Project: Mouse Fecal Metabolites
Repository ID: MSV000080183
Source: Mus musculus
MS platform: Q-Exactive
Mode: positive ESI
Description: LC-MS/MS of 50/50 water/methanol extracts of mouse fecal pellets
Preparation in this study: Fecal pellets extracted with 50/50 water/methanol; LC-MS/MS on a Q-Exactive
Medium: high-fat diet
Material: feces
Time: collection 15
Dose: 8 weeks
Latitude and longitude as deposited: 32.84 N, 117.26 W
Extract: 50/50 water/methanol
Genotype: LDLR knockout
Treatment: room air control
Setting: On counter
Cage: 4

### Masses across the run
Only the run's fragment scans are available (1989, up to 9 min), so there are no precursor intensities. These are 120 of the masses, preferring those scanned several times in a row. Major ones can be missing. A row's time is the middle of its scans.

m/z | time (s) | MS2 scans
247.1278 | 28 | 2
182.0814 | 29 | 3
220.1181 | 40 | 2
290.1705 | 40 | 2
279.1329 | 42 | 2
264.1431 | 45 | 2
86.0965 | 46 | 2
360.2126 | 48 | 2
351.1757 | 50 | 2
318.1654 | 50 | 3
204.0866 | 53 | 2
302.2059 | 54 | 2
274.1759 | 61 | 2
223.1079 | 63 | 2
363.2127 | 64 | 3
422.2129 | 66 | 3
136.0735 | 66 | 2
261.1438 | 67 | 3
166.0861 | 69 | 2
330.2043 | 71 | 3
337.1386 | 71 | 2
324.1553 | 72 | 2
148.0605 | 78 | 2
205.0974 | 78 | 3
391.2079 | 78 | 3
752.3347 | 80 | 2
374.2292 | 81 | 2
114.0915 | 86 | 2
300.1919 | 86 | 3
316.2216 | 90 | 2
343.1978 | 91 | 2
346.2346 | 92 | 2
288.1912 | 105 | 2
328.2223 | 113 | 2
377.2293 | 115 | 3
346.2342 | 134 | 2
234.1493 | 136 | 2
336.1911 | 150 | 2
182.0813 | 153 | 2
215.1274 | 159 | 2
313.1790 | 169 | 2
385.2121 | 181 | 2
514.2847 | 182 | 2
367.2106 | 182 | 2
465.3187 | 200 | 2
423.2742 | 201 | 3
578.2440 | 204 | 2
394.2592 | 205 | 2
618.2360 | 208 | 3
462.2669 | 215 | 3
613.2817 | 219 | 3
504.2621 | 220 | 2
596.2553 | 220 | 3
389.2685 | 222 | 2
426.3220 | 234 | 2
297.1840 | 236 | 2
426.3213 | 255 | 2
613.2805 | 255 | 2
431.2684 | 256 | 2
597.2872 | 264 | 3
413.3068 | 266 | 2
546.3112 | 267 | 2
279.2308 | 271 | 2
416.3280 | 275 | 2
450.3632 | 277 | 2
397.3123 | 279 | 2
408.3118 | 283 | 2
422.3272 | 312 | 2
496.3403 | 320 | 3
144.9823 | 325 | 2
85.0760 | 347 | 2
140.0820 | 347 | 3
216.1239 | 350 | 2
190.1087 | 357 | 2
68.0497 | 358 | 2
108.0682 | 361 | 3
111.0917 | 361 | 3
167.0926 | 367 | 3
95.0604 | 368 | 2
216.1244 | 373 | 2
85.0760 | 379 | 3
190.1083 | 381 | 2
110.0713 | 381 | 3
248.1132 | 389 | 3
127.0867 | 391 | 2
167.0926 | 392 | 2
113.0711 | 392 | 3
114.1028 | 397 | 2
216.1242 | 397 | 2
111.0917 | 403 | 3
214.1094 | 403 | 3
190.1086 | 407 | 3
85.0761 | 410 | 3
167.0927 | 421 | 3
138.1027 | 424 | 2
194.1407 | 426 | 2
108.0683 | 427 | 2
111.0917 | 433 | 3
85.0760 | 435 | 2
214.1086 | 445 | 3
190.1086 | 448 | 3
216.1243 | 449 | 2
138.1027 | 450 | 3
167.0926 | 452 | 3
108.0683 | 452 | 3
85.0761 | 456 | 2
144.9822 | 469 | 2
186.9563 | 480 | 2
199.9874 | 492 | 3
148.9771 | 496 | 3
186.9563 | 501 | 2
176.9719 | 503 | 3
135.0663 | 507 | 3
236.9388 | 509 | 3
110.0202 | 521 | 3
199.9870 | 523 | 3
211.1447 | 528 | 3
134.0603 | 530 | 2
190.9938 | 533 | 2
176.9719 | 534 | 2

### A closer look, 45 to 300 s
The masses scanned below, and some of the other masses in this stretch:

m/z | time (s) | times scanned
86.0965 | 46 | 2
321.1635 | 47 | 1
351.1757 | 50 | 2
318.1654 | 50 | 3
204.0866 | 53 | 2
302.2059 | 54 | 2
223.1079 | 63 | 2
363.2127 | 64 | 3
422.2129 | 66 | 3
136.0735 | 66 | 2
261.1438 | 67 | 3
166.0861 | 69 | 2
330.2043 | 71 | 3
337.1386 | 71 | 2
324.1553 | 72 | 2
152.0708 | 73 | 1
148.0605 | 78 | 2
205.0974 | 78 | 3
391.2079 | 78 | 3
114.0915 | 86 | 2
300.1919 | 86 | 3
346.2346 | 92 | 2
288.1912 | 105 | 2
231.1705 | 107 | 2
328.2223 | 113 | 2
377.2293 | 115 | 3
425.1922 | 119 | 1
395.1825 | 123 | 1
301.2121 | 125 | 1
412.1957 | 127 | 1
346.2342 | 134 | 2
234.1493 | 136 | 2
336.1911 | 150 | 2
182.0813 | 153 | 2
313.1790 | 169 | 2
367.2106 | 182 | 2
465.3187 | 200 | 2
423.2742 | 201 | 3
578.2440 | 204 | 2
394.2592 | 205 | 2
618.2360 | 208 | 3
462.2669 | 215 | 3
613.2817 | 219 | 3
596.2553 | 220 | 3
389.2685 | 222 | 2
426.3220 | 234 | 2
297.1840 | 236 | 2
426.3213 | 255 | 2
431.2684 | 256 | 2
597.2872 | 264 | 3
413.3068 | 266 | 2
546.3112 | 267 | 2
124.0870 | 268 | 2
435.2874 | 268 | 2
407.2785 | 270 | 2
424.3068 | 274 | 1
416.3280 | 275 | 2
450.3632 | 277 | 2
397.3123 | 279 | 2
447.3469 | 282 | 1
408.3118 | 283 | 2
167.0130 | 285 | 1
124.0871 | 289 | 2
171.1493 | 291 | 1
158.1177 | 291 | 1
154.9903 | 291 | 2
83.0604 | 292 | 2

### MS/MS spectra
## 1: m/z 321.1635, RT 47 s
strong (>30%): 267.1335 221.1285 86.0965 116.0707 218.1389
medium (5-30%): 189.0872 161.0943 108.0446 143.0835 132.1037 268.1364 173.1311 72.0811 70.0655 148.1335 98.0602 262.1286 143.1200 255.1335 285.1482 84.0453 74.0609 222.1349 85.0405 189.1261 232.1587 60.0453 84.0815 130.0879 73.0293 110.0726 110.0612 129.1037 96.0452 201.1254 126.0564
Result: Likely formula C13H24N2O7 ([M+H]+, ion C13H25N2O7+). Confidence 0.92.
Peak assignments: 60.0453 C2H6NO+ | 70.0655 C4H8N+ | 72.0811 C4H10N+ | 73.0293 C3H5O2+ | 74.0609 C3H8NO+ | 84.0453 C4H6NO+ | 84.0815 C5H10N+ | 85.0405 C3H5N2O+ | 86.0965 C5H12N+ | 96.0452 C5H6NO+ | 98.0602 C5H8NO+ | 108.0446 C6H6NO+ | 110.0612 C6H8NO+ | 116.0707 C5H10NO2+ | 148.1335 C7H18NO2+ | 189.0872 C7H13N2O4+ | 218.1389 C10H20NO4+ | 221.1285 C12H17N2O2+ | 255.1335 C12H19N2O4+ | 262.1286 C11H20NO6+ (loss of C2H5NO) | 267.1335 C13H19N2O4+ (loss of 3 H2O)

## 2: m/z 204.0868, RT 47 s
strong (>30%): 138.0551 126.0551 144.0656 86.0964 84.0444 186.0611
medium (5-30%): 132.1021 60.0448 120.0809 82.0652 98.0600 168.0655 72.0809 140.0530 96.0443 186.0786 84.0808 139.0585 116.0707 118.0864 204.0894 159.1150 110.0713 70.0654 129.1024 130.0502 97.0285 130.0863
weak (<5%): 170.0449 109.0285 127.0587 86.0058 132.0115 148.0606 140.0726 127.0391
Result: Ion formula C8H14NO5+; adduct and structure open. Confidence 1.00.
Peak assignments: 60.0448 C2H6NO+ | 70.0654 C4H8N+ | 72.0809 C4H10N+ | 82.0652 C5H8N+ | 84.0444 C4H6NO+ | 84.0808 C5H10N+ | 86.0964 C5H12N+ | 96.0443 C5H6NO+ | 97.0285 C5H5O2+ | 98.0600 C5H8NO+ | 109.0285 C6H5O2+ | 116.0707 C5H10NO2+ (loss of C3H4O3) | 118.0864 C5H12NO2+ (loss of C3H2O3) | 126.0551 C6H8NO2+ (loss of C2H6O3) | 127.0391 C6H7O3+ (loss of C2H7NO2) | 130.0502 C5H8NO3+ (loss of C3H6O2) | 130.0863 C6H12NO2+ (loss of C2H2O3) | 132.1021 C6H14NO2+ (loss of C2O3) | 138.0551 C7H8NO2+ | 144.0656 C6H10NO3+ (loss of C2H4O2) | 148.0606 C5H10NO4+ (loss of C3H4O) | 168.0655 C8H10NO3+ (loss of 2 H2O) | 170.0449 C7H8NO4+

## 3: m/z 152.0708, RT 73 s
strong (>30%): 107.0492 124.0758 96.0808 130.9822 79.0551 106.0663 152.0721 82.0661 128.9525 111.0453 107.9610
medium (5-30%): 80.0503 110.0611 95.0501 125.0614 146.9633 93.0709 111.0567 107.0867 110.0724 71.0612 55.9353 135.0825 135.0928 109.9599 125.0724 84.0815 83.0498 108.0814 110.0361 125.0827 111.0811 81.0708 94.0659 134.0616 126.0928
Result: Ion formula C8H10NO2+; adduct and structure open. Confidence 1.00.
Peak assignments: 79.0551 C6H7+ (loss of C2H3NO2) | 80.0503 C5H6N+ (loss of C3H4O2) | 81.0708 C6H9+ (loss of C2HNO2) | 82.0661 C5H8N+ (loss of C3H2O2) | 83.0498 C5H7O+ (loss of C3H3NO) | 93.0709 C7H9+ (loss of CHNO2) | 94.0659 C6H8N+ (loss of C2H2O2) | 95.0501 C6H7O+ (loss of C2H3NO) | 96.0808 C6H10N+ (loss of C2O2) | 106.0663 C7H8N+ (loss of CH2O2) | 107.0492 C7H7O+ (loss of CH3NO) | 108.0814 C7H10N+ (loss of CO2) | 110.0361 C6H6O2+• | 110.0611 C6H8NO+ (loss of C2H2O) | 124.0758 C7H10NO+ (loss of CO) | 152.0721 C8H10NO2+ (precursor)
Possible structures (probability): 1,2,3,6-Tetrahydrophthalimide, O=C1NC(=O)C2CC=CCC12 as [M+H]+, p=0.10 | Norepinephrine, NCC(O)c1ccc(O)c(O)c1 as [M+H-H2O]+, p=0.04 | other, p=0.86

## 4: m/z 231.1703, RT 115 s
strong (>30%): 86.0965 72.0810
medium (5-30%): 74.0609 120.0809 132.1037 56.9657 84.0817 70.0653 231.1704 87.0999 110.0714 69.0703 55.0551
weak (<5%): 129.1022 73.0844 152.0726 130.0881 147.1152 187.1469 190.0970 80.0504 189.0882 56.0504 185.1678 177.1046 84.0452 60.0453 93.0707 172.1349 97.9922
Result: Formula C11H22N2O3, ion [M+H]+. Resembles ValylIsoleucine (CCC(C)C(NC(=O)C(N)C(C)C)C(=O)O) but not peak for peak; possibly an isomer. Alternative with the same formula: Leucylvaline (CC(C)CC(N)C(=O)NC(C(=O)O)C(C)C).
Peak assignments: 55.0551 C4H7+ | 70.0653 C4H8N+ | 72.0810 C4H10N+ | 74.0609 C3H8NO+ | 84.0817 C5H10N+ | 86.0965 C5H12N+ | 129.1022 C6H13N2O+ | 231.1704 C11H23N2O3+ (precursor)

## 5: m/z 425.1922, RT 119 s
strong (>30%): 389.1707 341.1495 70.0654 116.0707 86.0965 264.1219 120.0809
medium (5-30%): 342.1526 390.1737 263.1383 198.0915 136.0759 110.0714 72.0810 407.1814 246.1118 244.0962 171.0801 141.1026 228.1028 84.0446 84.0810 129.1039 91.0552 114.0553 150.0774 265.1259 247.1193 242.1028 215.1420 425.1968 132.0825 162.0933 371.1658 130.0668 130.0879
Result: Likely formula C20H28N2O8 ([M+H]+, ion C20H29N2O8+). Confidence 0.93.
Peak assignments: 70.0654 C4H8N+ | 72.0810 C4H10N+ | 84.0446 C4H6NO+ | 84.0810 C5H10N+ | 86.0965 C5H12N+ | 91.0552 C7H7+ | 114.0553 C5H8NO2+ | 116.0707 C5H10NO2+ | 120.0809 C8H10N+ | 136.0759 C8H10NO+ | 141.1026 C7H13N2O+ | 171.0801 C12H11O+ | 198.0915 C13H12NO+ | 215.1420 C15H19O+ | 228.1028 C14H14NO2+ | 242.1028 C11H16NO5+ | 244.0962 C14H14NO3+ | 246.1118 C14H16NO3+ | 247.1193 C11H19O6+ | 263.1383 C14H19N2O3+ | 264.1219 C14H18NO4+ | 341.1495 C19H21N2O4+ | 389.1707 C20H25N2O6+ (loss of 2 H2O) | 407.1814 C20H27N2O7+ (loss of H2O) | 425.1968 C20H29N2O8+ (precursor)
Possible structures for C20H28N2O8 [M+H]+ (probability): O=C(CNC(Cc1ccccc1)C(=O)N1CCCC1C(=O)O)C(O)C(O)C(O)CO (in silico), p=0.13 | O=C(O)C1CCCN1C(=O)C(Cc1ccccc1)NCC1(O)OC(CO)C(O)C1O (in silico), p=0.04 | other, p=0.83

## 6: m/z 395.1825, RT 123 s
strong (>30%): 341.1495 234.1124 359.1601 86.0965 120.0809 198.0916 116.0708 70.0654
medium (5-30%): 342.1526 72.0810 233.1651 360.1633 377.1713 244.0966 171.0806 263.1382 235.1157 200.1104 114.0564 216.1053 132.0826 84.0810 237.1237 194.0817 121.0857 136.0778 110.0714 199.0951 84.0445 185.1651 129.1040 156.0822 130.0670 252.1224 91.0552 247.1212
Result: Ion formula C19H27N2O7+; adduct and structure open. Confidence 0.92. Class: Carboxylic acids and derivatives.
Peak assignments: 70.0654 C4H8N+ | 72.0810 C4H10N+ | 84.0445 C4H6NO+ | 84.0810 C5H10N+ | 86.0965 C5H12N+ | 91.0552 C7H7+ | 116.0708 C5H10NO2+ | 120.0809 C8H10N+ | 171.0806 C12H11O+ | 185.1651 C10H21N2O+ | 194.0817 C10H12NO3+ | 198.0916 C13H12NO+ | 233.1651 C14H21N2O+ | 234.1124 C13H16NO3+ | 237.1237 C12H17N2O3+ | 244.0966 C14H14NO3+ | 252.1224 C13H18NO4+ | 263.1382 C14H19N2O3+ | 341.1495 C19H21N2O4+ (loss of 3 H2O) | 359.1601 C19H23N2O5+ (loss of 2 H2O) | 377.1713 C19H25N2O6+ (loss of H2O)

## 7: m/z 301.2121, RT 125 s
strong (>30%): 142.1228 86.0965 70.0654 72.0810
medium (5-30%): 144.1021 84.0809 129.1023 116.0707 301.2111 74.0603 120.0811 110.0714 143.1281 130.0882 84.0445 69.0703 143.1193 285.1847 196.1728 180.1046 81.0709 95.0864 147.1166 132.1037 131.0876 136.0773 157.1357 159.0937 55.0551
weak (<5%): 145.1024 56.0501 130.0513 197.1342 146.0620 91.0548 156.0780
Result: Likely formula C15H28N2O4 ([M+H]+, ion C15H29N2O4+). Confidence 0.97. Class: Carboxylic acids and derivatives.
Peak assignments: 55.0551 C4H7+ | 69.0703 C5H9+ | 70.0654 C4H8N+ | 72.0810 C4H10N+ | 74.0603 C3H8NO+ | 81.0709 C6H9+ | 84.0445 C4H6NO+ | 84.0809 C5H10N+ | 86.0965 C5H12N+ | 95.0864 C7H11+ | 116.0707 C5H10NO2+ | 120.0811 C8H10N+ | 129.1023 C6H13N2O+ | 142.1228 C8H16NO+ | 144.1021 C7H14NO2+ | 147.1166 C11H15+ | 301.2111 C15H29N2O4+ (precursor)

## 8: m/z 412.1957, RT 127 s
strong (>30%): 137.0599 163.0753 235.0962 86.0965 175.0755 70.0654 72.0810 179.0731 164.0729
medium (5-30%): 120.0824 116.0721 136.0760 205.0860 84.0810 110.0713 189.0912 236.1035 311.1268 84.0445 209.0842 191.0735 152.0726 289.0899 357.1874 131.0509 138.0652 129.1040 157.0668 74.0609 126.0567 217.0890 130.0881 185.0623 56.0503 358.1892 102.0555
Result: Ion formula C20H30NO8+; adduct and structure open. Confidence 0.98.
Peak assignments: 137.0599 C8H9O2+ | 163.0753 C10H11O2+ | 175.0755 C11H11O2+ | 179.0731 C13H9N+• | 189.0912 C12H13O2+ | 191.0735 C14H9N+• | 205.0860 C12H13O3+ | 209.0842 C14H11NO+• | 235.0962 C13H15O4+ | 236.1035 C13H16O4+• | 289.0899 C12H17O8+ | 311.1268 C19H19O4+

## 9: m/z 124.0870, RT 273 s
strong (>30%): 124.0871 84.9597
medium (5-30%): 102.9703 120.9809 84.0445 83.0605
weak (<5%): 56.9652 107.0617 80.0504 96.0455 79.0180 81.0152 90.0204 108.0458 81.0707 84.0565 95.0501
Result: Tentative composition C6H10N3+. This spectrum alone may not be enough to confirm it.

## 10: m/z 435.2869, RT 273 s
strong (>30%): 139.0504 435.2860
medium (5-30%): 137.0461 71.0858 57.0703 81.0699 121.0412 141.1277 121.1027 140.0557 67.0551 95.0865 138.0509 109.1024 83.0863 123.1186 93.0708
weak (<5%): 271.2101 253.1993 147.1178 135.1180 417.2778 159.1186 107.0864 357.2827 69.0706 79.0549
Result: Likely formula C24H38N2O5 ([M+H]+, ion C24H39N2O5+). This scan alone may not settle the call. Confidence 0.75.
Peak assignments: 57.0703 C4H9+ | 67.0551 C5H7+ | 71.0858 C5H11+ | 81.0699 C6H9+ | 83.0863 C6H11+ | 93.0708 C7H9+ | 95.0865 C7H11+ | 139.0504 C6H7N2O2+ | 141.1277 C9H17O+ | 435.2860 C24H39N2O5+ (precursor)

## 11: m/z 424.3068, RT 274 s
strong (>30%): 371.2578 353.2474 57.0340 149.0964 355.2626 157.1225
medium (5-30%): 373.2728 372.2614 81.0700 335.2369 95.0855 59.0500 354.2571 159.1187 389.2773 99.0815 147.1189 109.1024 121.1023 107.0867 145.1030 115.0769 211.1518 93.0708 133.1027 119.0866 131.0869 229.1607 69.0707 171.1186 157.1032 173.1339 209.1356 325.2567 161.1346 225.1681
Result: [M+NH4]+ of C24H38O5; probably 3-Dehydrocholic acid, CC(CCC(=O)O)C1CCC2C3C(O)CC4CC(=O)CCC4(C)C3CC(O)C12C or a near isomer. Confidence 0.82. Class: Steroids and steroid derivatives.
Peak assignments: 57.0340 C3H5O+ | 59.0500 C3H7O+ | 69.0707 C5H9+ | 81.0700 C6H9+ | 93.0708 C7H9+ | 95.0855 C7H11+ | 99.0815 C6H11O+ | 107.0867 C8H11+ | 109.1024 C8H13+ | 119.0866 C9H11+ | 121.1023 C9H13+ | 149.0964 C10H13O+ | 157.1225 C9H17O2+ | 335.2369 C24H31O+ | 353.2474 C24H33O2+ | 354.2571 C24H34O2+• | 371.2578 C24H35O3+ (loss of 2 H2O + NH3)
Possible structures for C24H38O5 [M+NH4]+ (probability): 3-Dehydrocholic acid, CC(CCC(=O)O)C1CCC2C3C(O)CC4CC(=O)CCC4(C)C3CC(O)C12C, p=0.37 | 6beta,12alpha-Dihydroxy-3-oxo-5beta-cholan-24-oic Acid, CC(CCC(=O)O)C1CCC2C3CC(O)C4CC(=O)CCC4(C)C3CC(O)C12C, p=0.06 | CC(CCC(=O)O)C1CCC2C3C(O)CC4CC(O)CCC4(C)C3C(=O)CC12C, p=0.05 | CC(CCC(=O)O)C1CCC2C3CCC4CC(O)CC(=O)C4(C)C3CC(O)C12C, p=0.04 | 3alpha,12beta-Dihydroxy-11-oxo-5beta-cholan-24-oic Acid, CC(CCC(=O)O)C1CCC2C3CCC4CC(O)CCC4(C)C3C(=O)C(O)C12C, p=0.04 | other, p=0.44

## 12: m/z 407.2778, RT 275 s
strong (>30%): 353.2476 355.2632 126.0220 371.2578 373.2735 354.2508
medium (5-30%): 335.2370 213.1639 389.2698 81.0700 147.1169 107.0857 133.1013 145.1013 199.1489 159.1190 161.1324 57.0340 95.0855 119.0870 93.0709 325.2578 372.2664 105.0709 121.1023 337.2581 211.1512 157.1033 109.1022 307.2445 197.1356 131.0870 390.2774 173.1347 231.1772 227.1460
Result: Comes out with scan 11, and the two masses fit one molecule, C24H38O5, as [M+NH4]+ there and [M+H]+ here. Without that clue: [M+H]+ of C24H38O5; a weak lead is 3-alpha-7-beta-12-keto, CC(CCC(=O)O)C1CCC2C3C(O)CC4CC(O)CCC4(C)C3CC(=O)C12C or something close to it. Confidence 0.65.
Peak assignments: 57.0340 C3H5O+ | 81.0700 C6H9+ | 93.0709 C7H9+ | 95.0855 C7H11+ | 105.0709 C8H9+ | 107.0857 C8H11+ | 109.1022 C8H13+ | 121.1023 C9H13+ | 133.1013 C10H13+ | 145.1013 C11H13+ | 147.1169 C11H15+ | 161.1324 C12H17+ | 199.1489 C15H19+ | 213.1639 C16H21+ | 335.2370 C24H31O+ | 353.2476 C24H33O2+ (loss of 3 H2O) | 371.2578 C24H35O3+ (loss of 2 H2O) | 372.2664 C24H36O3+• | 389.2698 C24H37O4+ (loss of H2O) | 390.2774 C24H38O4+•
Possible structures for C24H38O5 [M+H]+ (probability): 3-alpha-7-beta-12-keto, CC(CCC(=O)O)C1CCC2C3C(O)CC4CC(O)CCC4(C)C3CC(=O)C12C, p=0.20 | CC(CCC(=O)O)C1CCC2C3C(=O)CC4CC(O)CCC4(C)C3C(O)CC12C, p=0.06 | 3alpha,12beta-Dihydroxy-11-oxo-5beta-cholan-24-oic Acid, CC(CCC(=O)O)C1CCC2C3CCC4CC(O)CCC4(C)C3C(=O)C(O)C12C, p=0.04 | other, p=0.70

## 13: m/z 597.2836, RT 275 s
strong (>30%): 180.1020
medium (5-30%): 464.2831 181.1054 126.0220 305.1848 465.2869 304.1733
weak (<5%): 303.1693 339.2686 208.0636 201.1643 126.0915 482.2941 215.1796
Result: [M+NH4]+ of C26H45NO9S2; probably Taurochenodeoxycholic acid 3-sulfate, CC(CCC(=O)NCCS(=O)(=O)O)C1CCC2C3C(O)CC4CC(OS(=O)(=O)O)CCC4(C)C3CCC12C or a near isomer. Confidence 0.80. Class: Steroids and steroid derivatives.
Peak assignments: 126.0220 C2H8NO3S+ | 180.1020 C10H14NO2+ | 303.1693 C17H23N2O3+ | 304.1733 C18H26NOS+ | 305.1848 C17H25N2O3+ | 464.2831 C22H42NO9+
Possible structures for C26H45NO9S2 [M+NH4]+ (probability): Taurochenodeoxycholic acid 3-sulfate, CC(CCC(=O)NCCS(=O)(=O)O)C1CCC2C3C(O)CC4CC(OS(=O)(=O)O)CCC4(C)C3CCC12C, p=0.44 | Taurochenodeoxycholic acid 7-sulfate, CC(CCC(=O)NCCS(=O)(=O)O)C1CCC2C3C(OS(=O)(=O)O)CC4CC(O)CCC4(C)C3CCC12C, p=0.08 | taurodeoxycholic acid 3-sulfate, CC(CCC(=O)NCCS(=O)(=O)O)C1CCC2C3CCC4CC(OS(=O)(=O)O)CCC4(C)C3CC(O)C12C, p=0.07 | other, p=0.41

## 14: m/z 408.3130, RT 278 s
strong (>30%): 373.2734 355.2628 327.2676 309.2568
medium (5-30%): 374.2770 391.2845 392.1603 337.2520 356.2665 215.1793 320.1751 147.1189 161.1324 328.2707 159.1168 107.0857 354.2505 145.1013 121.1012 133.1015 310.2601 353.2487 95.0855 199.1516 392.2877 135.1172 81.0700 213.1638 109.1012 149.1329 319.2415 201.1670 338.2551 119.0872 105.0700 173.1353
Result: [M+NH4]+ of C24H38O4; best candidate, uncertain: 12-Ketolithocholic acid, CC(CCC(=O)O)C1CCC2C3CCC4CC(O)CCC4(C)C3CC(=O)C12C. Confidence 0.56. Class: Steroids and steroid derivatives.
Peak assignments: 81.0700 C6H9+ | 95.0855 C7H11+ | 105.0700 C8H9+ | 107.0857 C8H11+ | 109.1012 C8H13+ | 121.1012 C9H13+ | 133.1015 C10H13+ | 135.1172 C10H15+ | 145.1013 C11H13+ | 149.1329 C11H17+ | 159.1168 C12H15+ | 161.1324 C12H17+ | 213.1638 C16H21+ | 215.1793 C16H23+ | 309.2568 C23H33+ | 319.2415 C24H31+ | 327.2676 C23H35O+ | 337.2520 C24H33O+ | 355.2628 C24H35O2+ (loss of 2 H2O + NH3) | 373.2734 C24H37O3+ (loss of H2O + NH3) | 391.2845 C24H39O4+ (loss of NH3)
Possible structures for C24H38O4 [M+NH4]+ (probability): 12-Ketolithocholic acid, CC(CCC(=O)O)C1CCC2C3CCC4CC(O)CCC4(C)C3CC(=O)C12C, p=0.56 | 7beta-Hydroxy-12-oxo-5beta-cholan-24-oic Acid, CC(CCC(=O)O)C1CCC2C3C(O)CC4CCCCC4(C)C3CC(=O)C12C, p=0.07 | 3a,7k-chenodeoxy-cholic-acid, CC(CCC(=O)O)C1CCC2C3C(=O)CC4CC(O)CCC4(C)C3CCC12C, p=0.06 | other, p=0.31

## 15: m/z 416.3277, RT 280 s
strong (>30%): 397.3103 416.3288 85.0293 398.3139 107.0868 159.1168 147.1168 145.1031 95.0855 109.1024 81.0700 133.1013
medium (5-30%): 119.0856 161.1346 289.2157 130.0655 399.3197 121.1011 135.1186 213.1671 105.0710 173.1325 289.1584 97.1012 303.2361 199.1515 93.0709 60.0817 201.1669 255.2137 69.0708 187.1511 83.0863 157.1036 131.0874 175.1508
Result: Small ions: 173.1325 C13H17+, 159.1168 C12H15+, 147.1168 C11H15+, 133.1013 C10H13+, 130.0655 C9H8N+, 121.1011 C9H13+, 119.0856 C9H11+, 105.0710 C8H9+, 97.1012 C7H13+, 95.0855 C7H11+, 93.0709 C7H9+, 85.0293 C4H5O2+, 83.0863 C6H11+, 81.0700 C6H9+, 69.0708 C5H9+, 60.0817 C3H10N+. Possible markers: 130.0655 (indole methylene), 85.0293 (the acylcarnitine marker).

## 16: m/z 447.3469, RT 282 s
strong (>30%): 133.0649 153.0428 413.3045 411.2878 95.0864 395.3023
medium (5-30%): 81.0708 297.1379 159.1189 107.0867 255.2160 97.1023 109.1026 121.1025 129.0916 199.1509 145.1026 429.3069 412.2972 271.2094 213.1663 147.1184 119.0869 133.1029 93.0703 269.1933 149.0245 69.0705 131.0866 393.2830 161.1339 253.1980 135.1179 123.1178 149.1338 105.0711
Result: Ion formula C28H47O4+; adduct and structure open. This scan alone may not settle the call.

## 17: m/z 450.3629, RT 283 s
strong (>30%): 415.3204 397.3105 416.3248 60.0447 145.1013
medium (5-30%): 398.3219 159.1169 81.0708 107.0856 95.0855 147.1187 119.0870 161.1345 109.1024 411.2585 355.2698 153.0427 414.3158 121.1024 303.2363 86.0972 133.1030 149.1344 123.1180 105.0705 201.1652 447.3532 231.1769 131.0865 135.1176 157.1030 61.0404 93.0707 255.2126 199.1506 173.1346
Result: Small ions: 159.1169 C12H15+, 145.1013 C11H13+, 135.1176 C10H15+, 131.0865 C10H11+, 123.1180 C9H15+, 107.0856 C8H11+, 105.0705 C8H9+, 95.0855 C7H11+, 93.0707 C7H9+, 86.0972 C5H12N+, 81.0708 C6H9+, 60.0447 C2H6NO+.

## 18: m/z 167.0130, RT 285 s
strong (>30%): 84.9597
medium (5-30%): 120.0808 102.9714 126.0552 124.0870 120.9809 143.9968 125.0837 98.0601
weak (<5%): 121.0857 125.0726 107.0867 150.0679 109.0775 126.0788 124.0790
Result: Reads as calcium adduct ion (CaC5H7N2O2+). This scan alone may not settle the call. Confidence 0.87.

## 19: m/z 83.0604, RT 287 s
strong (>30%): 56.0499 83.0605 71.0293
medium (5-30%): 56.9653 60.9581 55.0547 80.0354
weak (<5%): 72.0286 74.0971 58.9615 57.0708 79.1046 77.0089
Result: [M+H]+ of C4H6N2; best candidate, uncertain: Fomepizole, Cc1cn[nH]c1.

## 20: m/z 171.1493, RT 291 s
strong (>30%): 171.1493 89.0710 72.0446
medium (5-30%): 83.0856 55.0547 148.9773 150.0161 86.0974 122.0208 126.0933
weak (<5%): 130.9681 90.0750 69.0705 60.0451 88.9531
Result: Likely formula C9H18N2O ([M+H]+, ion C9H19N2O+). Confidence 0.88.
Peak assignments: 55.0547 C4H7+ | 72.0446 C3H6NO+ (loss of C6H13N) | 83.0856 C6H11+ (loss of C3H8N2O) | 86.0974 C5H12N+ (loss of C4H7NO) | 89.0710 C3H9N2O+ (loss of C6H10) | 171.1493 C9H19N2O+ (precursor)
Possible structures for C9H18N2O [M+H]+ (probability): 3-Cyclohexyl-1,1-dimethylurea, CN(C)C(=O)NC1CCCCC1, p=0.16 | other, p=0.84

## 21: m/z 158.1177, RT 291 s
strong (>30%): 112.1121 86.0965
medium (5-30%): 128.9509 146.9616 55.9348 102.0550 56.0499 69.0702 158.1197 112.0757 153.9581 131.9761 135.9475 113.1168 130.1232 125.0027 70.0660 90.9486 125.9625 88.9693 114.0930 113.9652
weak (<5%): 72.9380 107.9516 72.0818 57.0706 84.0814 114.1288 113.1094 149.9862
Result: Likely formula C8H15NO2 ([M+H]+, ion C8H16NO2+). Confidence 0.86.
Peak assignments: 56.0499 C3H6N+ | 57.0706 C4H9+ | 69.0702 C5H9+ (loss of C3H7NO2) | 70.0660 C4H8N+ (loss of C4H8O2) | 72.0818 C4H10N+ (loss of C4H6O2) | 86.0965 C5H12N+ (loss of C3H4O2) | 102.0550 C4H8NO2+ (loss of C4H8) | 112.0757 C6H10NO+ (loss of C2H6O) | 112.1121 C7H14N+ (loss of CH2O2) | 130.1232 C7H16NO+ (loss of CO)

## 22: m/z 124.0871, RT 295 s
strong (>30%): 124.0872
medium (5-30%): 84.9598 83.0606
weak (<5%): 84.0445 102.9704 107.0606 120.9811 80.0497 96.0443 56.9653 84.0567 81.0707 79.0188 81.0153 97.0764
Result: Ion formula C6H10N3+; adduct and structure open. This scan alone may not settle the call.

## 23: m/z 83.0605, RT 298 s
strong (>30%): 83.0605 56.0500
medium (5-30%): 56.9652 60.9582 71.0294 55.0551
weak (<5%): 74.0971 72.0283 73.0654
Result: [M+H]+ of C4H6N2; best candidate, uncertain: Fomepizole, Cc1cn[nH]c1. Confidence 0.67. Class: Azoles.
Peak assignments: 56.0500 C3H6N+ (loss of HCN) | 83.0605 C4H7N2+ (precursor)
Possible structures for C4H6N2 [M+H]+ (probability): Fomepizole, Cc1cn[nH]c1, p=0.67 | 4-methylimidazole, Cc1cnc[nH]1, p=0.07 | other, p=0.26

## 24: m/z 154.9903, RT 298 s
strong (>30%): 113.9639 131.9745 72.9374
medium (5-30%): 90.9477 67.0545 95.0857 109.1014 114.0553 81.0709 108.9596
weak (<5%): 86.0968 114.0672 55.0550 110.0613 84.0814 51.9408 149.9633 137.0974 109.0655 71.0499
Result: Reads as inorganic or metal-containing ion. Confidence 0.80.

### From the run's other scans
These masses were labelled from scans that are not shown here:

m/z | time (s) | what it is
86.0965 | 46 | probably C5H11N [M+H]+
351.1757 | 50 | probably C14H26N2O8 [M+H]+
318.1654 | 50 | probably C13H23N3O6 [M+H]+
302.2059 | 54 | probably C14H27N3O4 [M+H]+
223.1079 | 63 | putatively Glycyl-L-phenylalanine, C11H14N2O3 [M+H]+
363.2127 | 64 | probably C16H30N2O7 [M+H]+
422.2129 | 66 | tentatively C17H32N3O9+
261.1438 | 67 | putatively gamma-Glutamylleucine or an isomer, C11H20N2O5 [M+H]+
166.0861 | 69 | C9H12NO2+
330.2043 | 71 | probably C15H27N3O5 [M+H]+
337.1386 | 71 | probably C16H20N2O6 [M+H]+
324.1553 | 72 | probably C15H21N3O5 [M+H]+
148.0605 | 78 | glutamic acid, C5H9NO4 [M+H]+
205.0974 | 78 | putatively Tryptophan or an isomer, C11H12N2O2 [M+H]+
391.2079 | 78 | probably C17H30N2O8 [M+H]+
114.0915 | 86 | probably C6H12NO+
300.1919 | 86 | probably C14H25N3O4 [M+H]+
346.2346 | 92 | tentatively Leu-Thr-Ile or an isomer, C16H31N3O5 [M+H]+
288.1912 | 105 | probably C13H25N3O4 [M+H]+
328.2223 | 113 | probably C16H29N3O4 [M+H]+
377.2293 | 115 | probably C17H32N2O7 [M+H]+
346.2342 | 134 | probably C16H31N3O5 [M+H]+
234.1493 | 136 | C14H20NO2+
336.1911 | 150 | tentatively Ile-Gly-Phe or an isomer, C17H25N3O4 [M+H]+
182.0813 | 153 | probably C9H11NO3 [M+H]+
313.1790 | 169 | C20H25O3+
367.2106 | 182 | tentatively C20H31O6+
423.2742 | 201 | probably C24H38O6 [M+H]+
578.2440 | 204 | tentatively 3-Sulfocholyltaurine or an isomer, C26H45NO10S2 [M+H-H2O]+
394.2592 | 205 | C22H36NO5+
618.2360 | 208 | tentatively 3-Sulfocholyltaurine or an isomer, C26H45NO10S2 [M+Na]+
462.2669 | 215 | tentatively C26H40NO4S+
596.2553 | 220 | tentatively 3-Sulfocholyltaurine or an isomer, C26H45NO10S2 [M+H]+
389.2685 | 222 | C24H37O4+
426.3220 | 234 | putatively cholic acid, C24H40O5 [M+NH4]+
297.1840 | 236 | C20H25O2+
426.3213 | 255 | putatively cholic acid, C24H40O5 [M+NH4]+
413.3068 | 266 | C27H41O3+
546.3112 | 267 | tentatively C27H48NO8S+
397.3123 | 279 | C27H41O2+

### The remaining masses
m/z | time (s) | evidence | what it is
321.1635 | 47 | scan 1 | probably C13H24N2O7 [M+H]+
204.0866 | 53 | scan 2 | C8H14NO5+
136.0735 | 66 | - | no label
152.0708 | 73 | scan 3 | C8H10NO2+
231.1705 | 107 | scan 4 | tentatively ValylIsoleucine or an isomer, C11H22N2O3 [M+H]+
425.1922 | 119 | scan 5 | probably C20H28N2O8 [M+H]+
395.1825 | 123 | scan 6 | C19H27N2O7+
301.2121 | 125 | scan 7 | probably C15H28N2O4 [M+H]+
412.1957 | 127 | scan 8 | C20H30NO8+
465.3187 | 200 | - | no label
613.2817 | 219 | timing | probably [M+NH4]+ of the molecule that gives 596.2553 (tentatively 3-Sulfocholyltaurine or an isomer)
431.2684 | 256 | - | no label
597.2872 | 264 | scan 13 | likely Taurochenodeoxycholic acid 3-sulfate or an isomer, C26H45NO9S2 [M+NH4]+
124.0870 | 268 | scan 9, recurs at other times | tentatively C6H10N3+ (perhaps background, or a peak's tail)
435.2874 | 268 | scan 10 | probably C24H38N2O5 [M+H]+
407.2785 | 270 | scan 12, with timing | tentatively 3-alpha-7-beta-12-keto or an isomer, C24H38O5 [M+H]+, though it may just be [M+H]+ of the molecule that gives 424.3068 (likely 3-Dehydrocholic acid or an isomer)
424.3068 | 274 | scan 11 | likely 3-Dehydrocholic acid or an isomer, C24H38O5 [M+NH4]+
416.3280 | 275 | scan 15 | no label
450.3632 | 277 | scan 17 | no label
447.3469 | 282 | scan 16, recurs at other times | probably C28H47O4+ (perhaps background, or a peak's tail)
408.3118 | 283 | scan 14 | tentatively 12-Ketolithocholic acid, C24H38O4 [M+NH4]+
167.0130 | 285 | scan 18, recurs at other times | probably a calcium adduct ion (perhaps background, or a peak's tail)
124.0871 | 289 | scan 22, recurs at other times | probably C6H10N3+ (perhaps background, or a peak's tail)
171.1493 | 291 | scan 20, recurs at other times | probably C9H18N2O [M+H]+ (perhaps background, or a peak's tail)
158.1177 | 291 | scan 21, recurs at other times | probably C8H15NO2 [M+H]+ (perhaps background, or a peak's tail)
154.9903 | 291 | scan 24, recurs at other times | probably an inorganic or metal-containing ion (perhaps background, or a peak's tail)
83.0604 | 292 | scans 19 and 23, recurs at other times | tentatively Fomepizole, C4H6N2 [M+H]+ (perhaps background, or a peak's tail)

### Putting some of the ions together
- At 220 s, 2 masses probably come from one molecule, tentatively 3-Sulfocholyltaurine or an isomer (C26H45NO10S2): 596.2553 [M+H]+ and 613.2817 [M+NH4]+.